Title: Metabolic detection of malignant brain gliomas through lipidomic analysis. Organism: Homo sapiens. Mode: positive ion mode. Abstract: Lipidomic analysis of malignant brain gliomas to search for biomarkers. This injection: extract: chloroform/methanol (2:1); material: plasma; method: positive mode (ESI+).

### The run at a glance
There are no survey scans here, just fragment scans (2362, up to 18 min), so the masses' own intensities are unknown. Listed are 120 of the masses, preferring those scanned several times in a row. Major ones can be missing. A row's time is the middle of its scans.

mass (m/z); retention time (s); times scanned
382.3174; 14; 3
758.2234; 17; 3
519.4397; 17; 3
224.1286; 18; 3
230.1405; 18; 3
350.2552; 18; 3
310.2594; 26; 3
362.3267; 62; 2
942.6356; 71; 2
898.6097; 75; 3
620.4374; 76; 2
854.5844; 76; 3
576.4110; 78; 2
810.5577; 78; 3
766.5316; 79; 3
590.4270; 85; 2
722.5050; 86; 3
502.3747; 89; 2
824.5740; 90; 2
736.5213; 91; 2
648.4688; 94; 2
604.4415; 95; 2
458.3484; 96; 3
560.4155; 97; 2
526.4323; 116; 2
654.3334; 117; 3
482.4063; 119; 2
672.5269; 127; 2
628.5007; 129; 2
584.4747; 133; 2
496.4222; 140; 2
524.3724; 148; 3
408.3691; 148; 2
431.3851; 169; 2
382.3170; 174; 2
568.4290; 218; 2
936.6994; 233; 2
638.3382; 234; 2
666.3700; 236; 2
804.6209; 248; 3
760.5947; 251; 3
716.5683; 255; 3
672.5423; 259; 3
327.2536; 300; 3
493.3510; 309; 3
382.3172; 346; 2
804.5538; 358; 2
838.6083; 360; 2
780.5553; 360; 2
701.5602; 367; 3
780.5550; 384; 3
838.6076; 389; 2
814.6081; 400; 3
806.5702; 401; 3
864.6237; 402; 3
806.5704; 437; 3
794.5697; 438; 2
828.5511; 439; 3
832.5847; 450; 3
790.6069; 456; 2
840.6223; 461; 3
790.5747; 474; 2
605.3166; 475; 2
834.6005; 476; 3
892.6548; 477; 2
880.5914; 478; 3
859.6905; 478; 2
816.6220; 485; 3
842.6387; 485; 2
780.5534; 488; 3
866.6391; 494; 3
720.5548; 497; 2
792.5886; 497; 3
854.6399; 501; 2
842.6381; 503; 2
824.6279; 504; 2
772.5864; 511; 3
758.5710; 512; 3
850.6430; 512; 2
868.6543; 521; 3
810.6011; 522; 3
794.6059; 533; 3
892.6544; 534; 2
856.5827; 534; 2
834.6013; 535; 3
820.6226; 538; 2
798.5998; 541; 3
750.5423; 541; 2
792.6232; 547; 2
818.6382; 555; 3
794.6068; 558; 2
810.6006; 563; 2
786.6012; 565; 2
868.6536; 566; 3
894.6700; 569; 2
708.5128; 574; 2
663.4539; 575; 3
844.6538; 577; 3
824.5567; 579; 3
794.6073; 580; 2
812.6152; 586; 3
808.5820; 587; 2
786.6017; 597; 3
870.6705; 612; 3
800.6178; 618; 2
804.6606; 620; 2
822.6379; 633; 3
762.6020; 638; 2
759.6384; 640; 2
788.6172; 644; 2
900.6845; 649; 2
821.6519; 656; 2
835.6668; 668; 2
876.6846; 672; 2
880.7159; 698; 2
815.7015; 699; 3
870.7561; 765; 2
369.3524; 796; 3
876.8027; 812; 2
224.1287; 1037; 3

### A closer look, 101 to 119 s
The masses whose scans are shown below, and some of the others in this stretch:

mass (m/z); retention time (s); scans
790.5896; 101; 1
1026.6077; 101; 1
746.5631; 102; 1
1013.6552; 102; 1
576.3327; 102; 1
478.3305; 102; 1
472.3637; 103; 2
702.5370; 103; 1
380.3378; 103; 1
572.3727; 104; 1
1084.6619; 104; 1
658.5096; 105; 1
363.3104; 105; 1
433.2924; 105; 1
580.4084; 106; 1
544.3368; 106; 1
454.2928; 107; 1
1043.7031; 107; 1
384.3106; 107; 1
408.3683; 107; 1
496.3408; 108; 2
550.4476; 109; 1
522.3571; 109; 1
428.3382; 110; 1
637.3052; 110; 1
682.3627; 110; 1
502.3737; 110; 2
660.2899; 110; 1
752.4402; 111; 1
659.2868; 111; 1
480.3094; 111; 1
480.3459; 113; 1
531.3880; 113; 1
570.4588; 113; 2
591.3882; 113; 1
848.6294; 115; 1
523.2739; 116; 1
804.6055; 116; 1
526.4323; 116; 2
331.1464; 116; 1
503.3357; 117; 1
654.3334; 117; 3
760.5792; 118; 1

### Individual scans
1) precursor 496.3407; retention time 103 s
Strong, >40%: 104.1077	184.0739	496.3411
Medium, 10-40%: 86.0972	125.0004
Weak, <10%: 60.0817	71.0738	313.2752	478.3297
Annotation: LPC 16:0, C24H50NO7P, [M+H]+; lysophosphatidylcholine by its class-specific fragments. Branching and the place of the chain on the backbone are not determined.
Peak assignments:
  60.0817: C3H10N+
  86.0972: C5H12N+
  104.1077: C5H14NO+
  125.0004: C2H6O4P+
  184.0739: C5H15NO4P+
  478.3297: C24H49NO6P+ (loss of H2O)
  496.3411: precursor

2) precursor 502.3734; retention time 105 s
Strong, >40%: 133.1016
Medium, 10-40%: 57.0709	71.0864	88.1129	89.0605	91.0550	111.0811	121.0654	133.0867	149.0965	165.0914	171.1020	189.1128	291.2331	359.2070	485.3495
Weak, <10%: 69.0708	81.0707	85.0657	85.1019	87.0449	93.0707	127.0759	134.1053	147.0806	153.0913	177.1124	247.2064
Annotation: Ion formula C27H52NO7+; adduct and structure open.
Peak assignments:
  57.0709: C4H9+
  69.0708: C5H9+
  71.0864: C5H11+
  81.0707: C6H9+
  85.0657: C5H9O+
  85.1019: C6H13+
  87.0449: C4H7O2+
  91.0550: C7H7+
  93.0707: C7H9+
  111.0811: C7H11O+
  121.0654: C8H9O+
  127.0759: C7H11O2+
  133.1016: C10H13+
  147.0806: C10H11O+
  149.0965: C10H13O+
  153.0913: C9H13O2+
  165.0914: C10H13O2+
  171.1020: C9H15O3+
  189.1128: C9H17O4+
  247.2064: C17H27O+
  359.2070: C18H31O7+
  485.3495: C27H49O7+ (loss of NH3)

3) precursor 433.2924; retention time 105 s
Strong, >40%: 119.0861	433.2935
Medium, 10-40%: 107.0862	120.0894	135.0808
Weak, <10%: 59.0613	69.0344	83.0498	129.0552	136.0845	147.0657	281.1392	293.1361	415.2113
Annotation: C24H42NaO5+; most likely C24H42O5 as [M+Na]+. No structure assigned. This ion alone may not settle the call.
Peak assignments:
  69.0344: C4H5O+
  107.0862: C8H11+
  119.0861: C9H11+
  135.0808: C9H11O+
  433.2935: precursor

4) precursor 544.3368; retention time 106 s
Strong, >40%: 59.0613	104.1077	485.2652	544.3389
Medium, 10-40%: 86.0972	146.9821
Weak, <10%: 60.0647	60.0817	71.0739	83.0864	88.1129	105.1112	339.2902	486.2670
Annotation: C26H52NNaO7P+; most likely C26H52NO7P as [M+Na]+. No structure assigned. Class: Glycerophospholipids.
Peak assignments:
  86.0972: C5H12N+
  104.1077: C5H14NO+
  146.9821: C2H5NaO4P+
  485.2652: C23H43NaO7P+ (loss of C3H9N)
  544.3389: precursor

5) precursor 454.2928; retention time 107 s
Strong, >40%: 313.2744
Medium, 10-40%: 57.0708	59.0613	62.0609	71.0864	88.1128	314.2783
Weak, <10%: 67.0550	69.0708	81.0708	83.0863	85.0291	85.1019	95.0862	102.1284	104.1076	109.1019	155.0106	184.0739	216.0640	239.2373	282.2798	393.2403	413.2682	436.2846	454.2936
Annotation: lysophosphatidylethanolamine; LPE 16:0; C21H44NO7P; [M+H]+.
Peak assignments:
  57.0708: C4H9+
  62.0609: C2H8NO+
  71.0864: C5H11+
  83.0863: C6H11+
  85.0291: C4H5O2+
  85.1019: C6H13+
  88.1128: C5H14N+
  95.0862: C7H11+
  155.0106: C3H8O5P+
  282.2798: C18H36NO+
  313.2744: C19H37O3+
  393.2403: C19H38O6P+ (loss of C2H7NO)
  413.2682: C19H42O7P+ (loss of C2H3N)
  436.2846: C21H43NO6P+ (loss of H2O)
  454.2936: precursor

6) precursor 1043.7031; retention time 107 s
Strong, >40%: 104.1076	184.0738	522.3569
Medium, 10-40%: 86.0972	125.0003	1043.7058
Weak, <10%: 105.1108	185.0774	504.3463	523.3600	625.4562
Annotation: Elutes with scan 4, and together they fit one molecule, C26H52NO7P, as [M+Na]+ there and [2M+H]+ here. So this ion is probably C52H105N2O14P2+.
Peak assignments:
  86.0972: C5H12N+
  104.1076: C5H14NO+
  125.0003: C2H6O4P+
  184.0738: C5H15NO4P+
  504.3463: C26H51NO6P+
  1043.7058: precursor

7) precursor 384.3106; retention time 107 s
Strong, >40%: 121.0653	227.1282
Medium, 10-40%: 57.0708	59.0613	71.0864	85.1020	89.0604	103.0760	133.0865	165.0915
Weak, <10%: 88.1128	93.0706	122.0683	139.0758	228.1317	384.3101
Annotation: Ion formula C22H42NO4+; adduct and structure open.
Peak assignments:
  57.0708: C4H9+
  71.0864: C5H11+
  85.1020: C6H13+
  93.0706: C7H9+
  103.0760: C5H11O2+
  121.0653: C8H9O+
  165.0915: C10H13O2+
  227.1282: C12H19O4+
  384.3101: precursor

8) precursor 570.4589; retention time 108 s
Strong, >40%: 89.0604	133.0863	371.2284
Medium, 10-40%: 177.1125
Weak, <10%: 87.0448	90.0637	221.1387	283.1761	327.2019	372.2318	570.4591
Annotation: C29H64NO9+; most likely C29H60O9 as [M+NH4]+. No structure assigned. Class: Organooxygen compounds.
Structure candidates for C29H60O9 [M+NH4]+, most likely first:
  CCCCCCCCCCCC(C)OCCOCCOCCOCCOCCOCCOCCOCCO: 0.26
  CCCCCCCCCCCCCOCCOCCOCCOCCOCCOCCOCCOCCO: 0.14
  CCCCCCCCCCC(CC)OCCOCCOCCOCCOCCOCCOCCOCCO (in silico): 0.04
  CCCCCCC(CCCCCC)OCCOCCOCCOCCOCCOCCOCCOCCO (in silico): 0.03
  not listed: 0.53
Peak assignments:
  87.0448: C4H7O2+
  89.0604: C4H9O2+
  133.0863: C6H13O3+
  177.1125: C8H17O4+
  371.2284: C16H35O9+
  570.4591: precursor

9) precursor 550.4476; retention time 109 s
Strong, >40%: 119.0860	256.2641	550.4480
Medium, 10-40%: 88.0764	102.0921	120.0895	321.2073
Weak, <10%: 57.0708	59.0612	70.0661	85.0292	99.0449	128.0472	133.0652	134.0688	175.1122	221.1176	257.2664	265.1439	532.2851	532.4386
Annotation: Ion C33H60NO5+; neutral C33H59NO5, RDBE 5; structure open.
Peak assignments:
  70.0661: C4H8N+
  85.0292: C4H5O2+
  88.0764: C4H10NO+
  99.0449: C5H7O2+
  102.0921: C5H12NO+
  119.0860: C9H11+
  133.0652: C9H9O+
  175.1122: C12H15O+
  221.1176: C13H17O3+
  256.2641: C16H34NO+
  265.1439: C15H21O4+
  321.2073: C19H29O4+
  532.4386: C33H58NO4+ (loss of H2O)
  550.4480: precursor

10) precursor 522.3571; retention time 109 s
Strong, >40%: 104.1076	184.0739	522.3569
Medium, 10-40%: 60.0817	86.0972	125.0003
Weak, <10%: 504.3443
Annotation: Lipid: LPC 18:1 (C26H52NO7P, [M+H]+). Double-bond position and branching are not determined.
Peak assignments:
  60.0817: C3H10N+
  86.0972: C5H12N+
  104.1076: C5H14NO+
  125.0003: C2H6O4P+
  184.0739: C5H15NO4P+
  522.3569: precursor

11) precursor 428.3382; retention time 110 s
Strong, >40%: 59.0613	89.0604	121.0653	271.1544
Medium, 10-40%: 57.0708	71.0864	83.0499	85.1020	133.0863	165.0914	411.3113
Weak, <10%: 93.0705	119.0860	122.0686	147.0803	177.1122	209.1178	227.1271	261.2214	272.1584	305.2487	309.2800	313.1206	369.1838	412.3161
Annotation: Comes out with scan 3, and the two masses fit one molecule, C24H42O5, as [M+Na]+ there and [M+NH4]+ here. That would make the ion C24H46NO5+.
Peak assignments:
  57.0708: C4H9+
  71.0864: C5H11+
  83.0499: C5H7O+
  85.1020: C6H13+
  93.0705: C7H9+
  119.0860: C9H11+
  121.0653: C8H9O+
  165.0914: C10H13O2+
  209.1178: C12H17O3+
  271.1544: C14H23O5+
  309.2800: C20H37O2+
  411.3113: C24H43O5+ (loss of NH3)

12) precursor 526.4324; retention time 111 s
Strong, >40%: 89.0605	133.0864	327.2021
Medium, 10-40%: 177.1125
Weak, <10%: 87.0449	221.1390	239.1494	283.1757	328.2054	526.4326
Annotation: C27H60NO8+; most likely C27H56O8 as [M+NH4]+. No structure assigned. Class: Organooxygen compounds.
Structure candidates for C27H56O8 [M+NH4]+, most likely first:
  CCCCCCCCCCCCCOCCOCCOCCOCCOCCOCCOCCO: 0.19
  CCCCCCCCCCCC(C)OCCOCCOCCOCCOCCOCCOCCO (in silico): 0.10
  not listed: 0.71
Peak assignments:
  327.2021: C14H31O8+
  526.4326: precursor

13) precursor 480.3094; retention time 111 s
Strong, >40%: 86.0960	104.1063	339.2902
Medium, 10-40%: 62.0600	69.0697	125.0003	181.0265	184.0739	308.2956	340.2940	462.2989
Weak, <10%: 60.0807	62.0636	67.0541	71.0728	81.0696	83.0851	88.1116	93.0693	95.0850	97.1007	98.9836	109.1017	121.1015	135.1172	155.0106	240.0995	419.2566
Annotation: Ion formula C23H47NO7P+; adduct and structure open. Class: Glycerophospholipids.
Peak assignments:
  60.0807: C3H10N+
  62.0600: C2H8NO+
  67.0541: C5H7+
  69.0697: C5H9+
  81.0696: C6H9+
  83.0851: C6H11+
  86.0960: C5H12N+
  109.1017: C8H13+
  125.0003: C2H6O4P+
  155.0106: C3H8O5P+
  181.0265: C5H10O5P+
  184.0739: C5H15NO4P+
  308.2956: C20H38NO+
  339.2902: C21H39O3+
  419.2566: C21H40O6P+ (loss of C2H7NO)
  462.2989: C23H45NO6P+ (loss of H2O)

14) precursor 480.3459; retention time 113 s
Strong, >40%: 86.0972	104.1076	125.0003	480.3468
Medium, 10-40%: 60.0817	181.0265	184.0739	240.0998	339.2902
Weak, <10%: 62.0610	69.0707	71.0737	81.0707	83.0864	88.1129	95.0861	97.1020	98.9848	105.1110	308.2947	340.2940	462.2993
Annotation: Ion formula C24H51NO6P+; adduct and structure open. Class: Glycerophospholipids.
Peak assignments:
  60.0817: C3H10N+
  62.0610: C2H8NO+
  69.0707: C5H9+
  83.0864: C6H11+
  86.0972: C5H12N+
  104.1076: C5H14NO+
  125.0003: C2H6O4P+
  181.0265: C5H10O5P+
  184.0739: C5H15NO4P+
  240.0998: C8H19NO5P+
  339.2902: C21H39O3+
  480.3468: precursor

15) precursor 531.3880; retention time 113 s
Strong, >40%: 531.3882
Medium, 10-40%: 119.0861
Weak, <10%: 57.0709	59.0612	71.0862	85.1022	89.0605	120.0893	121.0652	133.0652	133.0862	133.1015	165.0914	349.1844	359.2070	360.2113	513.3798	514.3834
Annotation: Comes out with scan 12, and together they fit one molecule, C27H56O8, as [M+NH4]+ there and [M+Na]+ here. That would make the ion C27H56NaO8+.
Peak assignments:
  85.1022: C6H13+
  119.0861: C9H11+
  121.0652: C8H9O+
  133.0652: C9H9O+
  165.0914: C10H13O2+
  349.1844: C14H30NaO8+
  359.2070: C16H32NaO7+
  513.3798: C27H54NaO7+ (loss of H2O)
  531.3882: precursor

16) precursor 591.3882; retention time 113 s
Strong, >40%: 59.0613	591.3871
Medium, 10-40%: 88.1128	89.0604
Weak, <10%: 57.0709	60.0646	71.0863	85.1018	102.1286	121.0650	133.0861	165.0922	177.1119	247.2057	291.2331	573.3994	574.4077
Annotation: Comes out with scan 8, and the two masses fit one molecule, C29H60O9, as [M+NH4]+ there and [M+K]+ here. So this ion is probably C29H60KO9+.

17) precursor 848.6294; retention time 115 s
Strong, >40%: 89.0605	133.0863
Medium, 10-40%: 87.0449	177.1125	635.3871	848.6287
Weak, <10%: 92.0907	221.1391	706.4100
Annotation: Ion formula probably C42H90NO15+.
Structure candidates for C42H86O15 [M+NH4]+, most likely first:
  CCCCCCCCCCCCCCOCCOCCOCCOCCOCCOCCOCCOCCOCCOCCOCCOCCOCCOCCO: 0.46
  not listed: 0.54
Peak assignments:
  87.0449: C4H7O2+
  89.0605: C4H9O2+
  133.0863: C6H13O3+
  177.1125: C8H17O4+
  635.3871: C28H59O15+
  848.6287: precursor

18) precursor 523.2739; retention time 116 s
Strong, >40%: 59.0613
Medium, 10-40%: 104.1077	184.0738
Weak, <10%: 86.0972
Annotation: Small ions: 104.1077 C5H14NO+, 59.0613 C2H7N2+.

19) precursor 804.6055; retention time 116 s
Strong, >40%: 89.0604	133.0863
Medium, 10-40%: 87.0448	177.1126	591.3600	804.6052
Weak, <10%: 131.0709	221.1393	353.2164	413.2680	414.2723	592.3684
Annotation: Ion formula probably C40H86NO14+. Class: Organooxygen compounds.
Structure candidates for C40H82O14 [M+NH4]+, most likely first:
  CCCCCCCCCCCCCCOCCOCCOCCOCCOCCOCCOCCOCCOCCOCCOCCOCCOCCO: 0.42
  not listed: 0.58
Peak assignments:
  87.0448: C4H7O2+
  89.0604: C4H9O2+
  133.0863: C6H13O3+
  177.1126: C8H17O4+
  221.1393: C10H21O5+
  591.3600: C26H55O14+
  804.6052: precursor

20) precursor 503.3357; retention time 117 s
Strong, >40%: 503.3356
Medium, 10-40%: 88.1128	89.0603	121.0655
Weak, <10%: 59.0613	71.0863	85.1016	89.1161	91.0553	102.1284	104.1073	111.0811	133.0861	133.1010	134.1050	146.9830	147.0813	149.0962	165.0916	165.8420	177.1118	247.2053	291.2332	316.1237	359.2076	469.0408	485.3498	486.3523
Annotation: C25H52KO7+; most likely C25H52O7 as [M+K]+. No structure assigned. This ion alone may not settle the call.
Peak assignments:
  71.0863: C5H11+
  85.1016: C6H13+
  91.0553: C7H7+
  111.0811: C7H11O+
  121.0655: C8H9O+
  133.1010: C10H13+
  147.0813: C10H11O+
  149.0962: C10H13O+
  165.0916: C10H13O2+
  503.3356: precursor

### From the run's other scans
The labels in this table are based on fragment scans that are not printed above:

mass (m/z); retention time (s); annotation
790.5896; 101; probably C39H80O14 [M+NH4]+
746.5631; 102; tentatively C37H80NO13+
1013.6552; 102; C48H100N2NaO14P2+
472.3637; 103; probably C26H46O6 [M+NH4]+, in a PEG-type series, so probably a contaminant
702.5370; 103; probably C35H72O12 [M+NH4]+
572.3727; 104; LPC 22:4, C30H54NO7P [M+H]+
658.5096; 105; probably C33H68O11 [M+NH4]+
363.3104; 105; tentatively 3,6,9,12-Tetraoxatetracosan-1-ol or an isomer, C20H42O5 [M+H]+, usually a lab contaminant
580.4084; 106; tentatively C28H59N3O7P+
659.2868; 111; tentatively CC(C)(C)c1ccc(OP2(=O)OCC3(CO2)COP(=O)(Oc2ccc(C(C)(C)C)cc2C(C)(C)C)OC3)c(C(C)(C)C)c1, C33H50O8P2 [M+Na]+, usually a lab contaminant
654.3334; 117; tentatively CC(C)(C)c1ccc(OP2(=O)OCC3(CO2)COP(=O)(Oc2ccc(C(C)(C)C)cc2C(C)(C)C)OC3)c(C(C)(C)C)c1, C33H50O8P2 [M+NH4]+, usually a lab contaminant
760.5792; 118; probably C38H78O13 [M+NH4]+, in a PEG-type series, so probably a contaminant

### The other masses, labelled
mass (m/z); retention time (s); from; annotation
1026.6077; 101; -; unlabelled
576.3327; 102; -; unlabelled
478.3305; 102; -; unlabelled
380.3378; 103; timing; probably [M+NH4]+ of the molecule that gives 363.3104 (tentatively 3,6,9,12-Tetraoxatetracosan-1-ol or an isomer), usually a lab contaminant
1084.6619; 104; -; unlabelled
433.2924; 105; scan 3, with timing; probably [M+Na]+ of the molecule that gives 428.3382 (C24H42O5), in a PEG-type series, so probably a contaminant
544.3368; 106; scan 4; probably C26H52NO7P [M+Na]+
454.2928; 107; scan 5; LPE 16:0, C21H44NO7P [M+H]+
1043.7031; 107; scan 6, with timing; probably [2M+H]+ of the molecule that gives 522.3571 (LPC 18:1)
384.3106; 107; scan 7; C22H42NO4+, in a PEG-type series, so probably a contaminant
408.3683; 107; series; probably an ethoxylated polymer, one of a series 44.026 Da apart in neutral mass
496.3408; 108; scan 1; LPC 16:0, C24H50NO7P [M+H]+
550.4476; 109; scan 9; C33H60NO5+
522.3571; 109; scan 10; LPC 18:1, C26H52NO7P [M+H]+
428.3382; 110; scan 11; probably C24H42O5 [M+NH4]+, in a PEG-type series, so probably a contaminant
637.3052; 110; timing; probably [M+H]+ of the molecule that gives 659.2868 (C33H50O8P2), usually a lab contaminant
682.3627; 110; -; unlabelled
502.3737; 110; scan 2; C27H52NO7+, in a PEG-type series, so probably a contaminant
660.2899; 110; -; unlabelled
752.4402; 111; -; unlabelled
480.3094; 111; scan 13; C23H47NO7P+
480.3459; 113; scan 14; C24H51NO6P+
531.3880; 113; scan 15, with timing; probably [M+Na]+ of the molecule that gives 526.4323 (C27H56O8), in a PEG-type series, so probably a contaminant
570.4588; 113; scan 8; probably C29H60O9 [M+NH4]+, in a PEG-type series, so probably a contaminant
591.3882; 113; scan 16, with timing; probably [M+K]+ of the molecule that gives 570.4588 (C29H60O9), in a PEG-type series, so probably a contaminant
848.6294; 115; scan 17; tentatively C42H90NO15+, in a PEG-type series, so probably a contaminant
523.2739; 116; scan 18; unlabelled
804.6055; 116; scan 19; tentatively C40H86NO14+, in a PEG-type series, so probably a contaminant
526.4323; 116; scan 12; probably C27H56O8 [M+NH4]+, in a PEG-type series, so probably a contaminant
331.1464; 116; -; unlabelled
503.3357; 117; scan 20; probably C25H52O7 [M+K]+

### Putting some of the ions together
- At 105 s, 2 masses probably come from one molecule, tentatively 3,6,9,12-Tetraoxatetracosan-1-ol or an isomer (C20H42O5), usually a lab contaminant: 363.3104 [M+H]+ and 380.3378 [M+NH4]+.
- At 109 s, 2 masses probably come from one molecule, LPC 18:1 (C26H52NO7P): 522.3571 [M+H]+ and 1043.7031 [2M+H]+.
- At 110 s, 2 masses probably come from one molecule, C24H42O5, in a PEG-type series, so probably a contaminant: 428.3382 [M+NH4]+ and 433.2924 [M+Na]+.
- At 111 s, 2 masses probably come from one molecule, tentatively CC(C)(C)c1ccc(OP2(=O)OCC3(CO2)COP(=O)(Oc2ccc(C(C)(C)C)cc2C(C)(C)C)OC3)c(C(C)(C)C)c1 (C33H50O8P2), usually a lab contaminant: 659.2868 [M+Na]+ and 637.3052 [M+H]+.
- At 113 s, 2 masses probably come from one molecule, C29H60O9, in a PEG-type series, so probably a contaminant: 570.4588 [M+NH4]+ and 591.3882 [M+K]+.
- At 116 s, 2 masses probably come from one molecule, C27H56O8, in a PEG-type series, so probably a contaminant: 526.4323 [M+NH4]+ and 531.3880 [M+Na]+.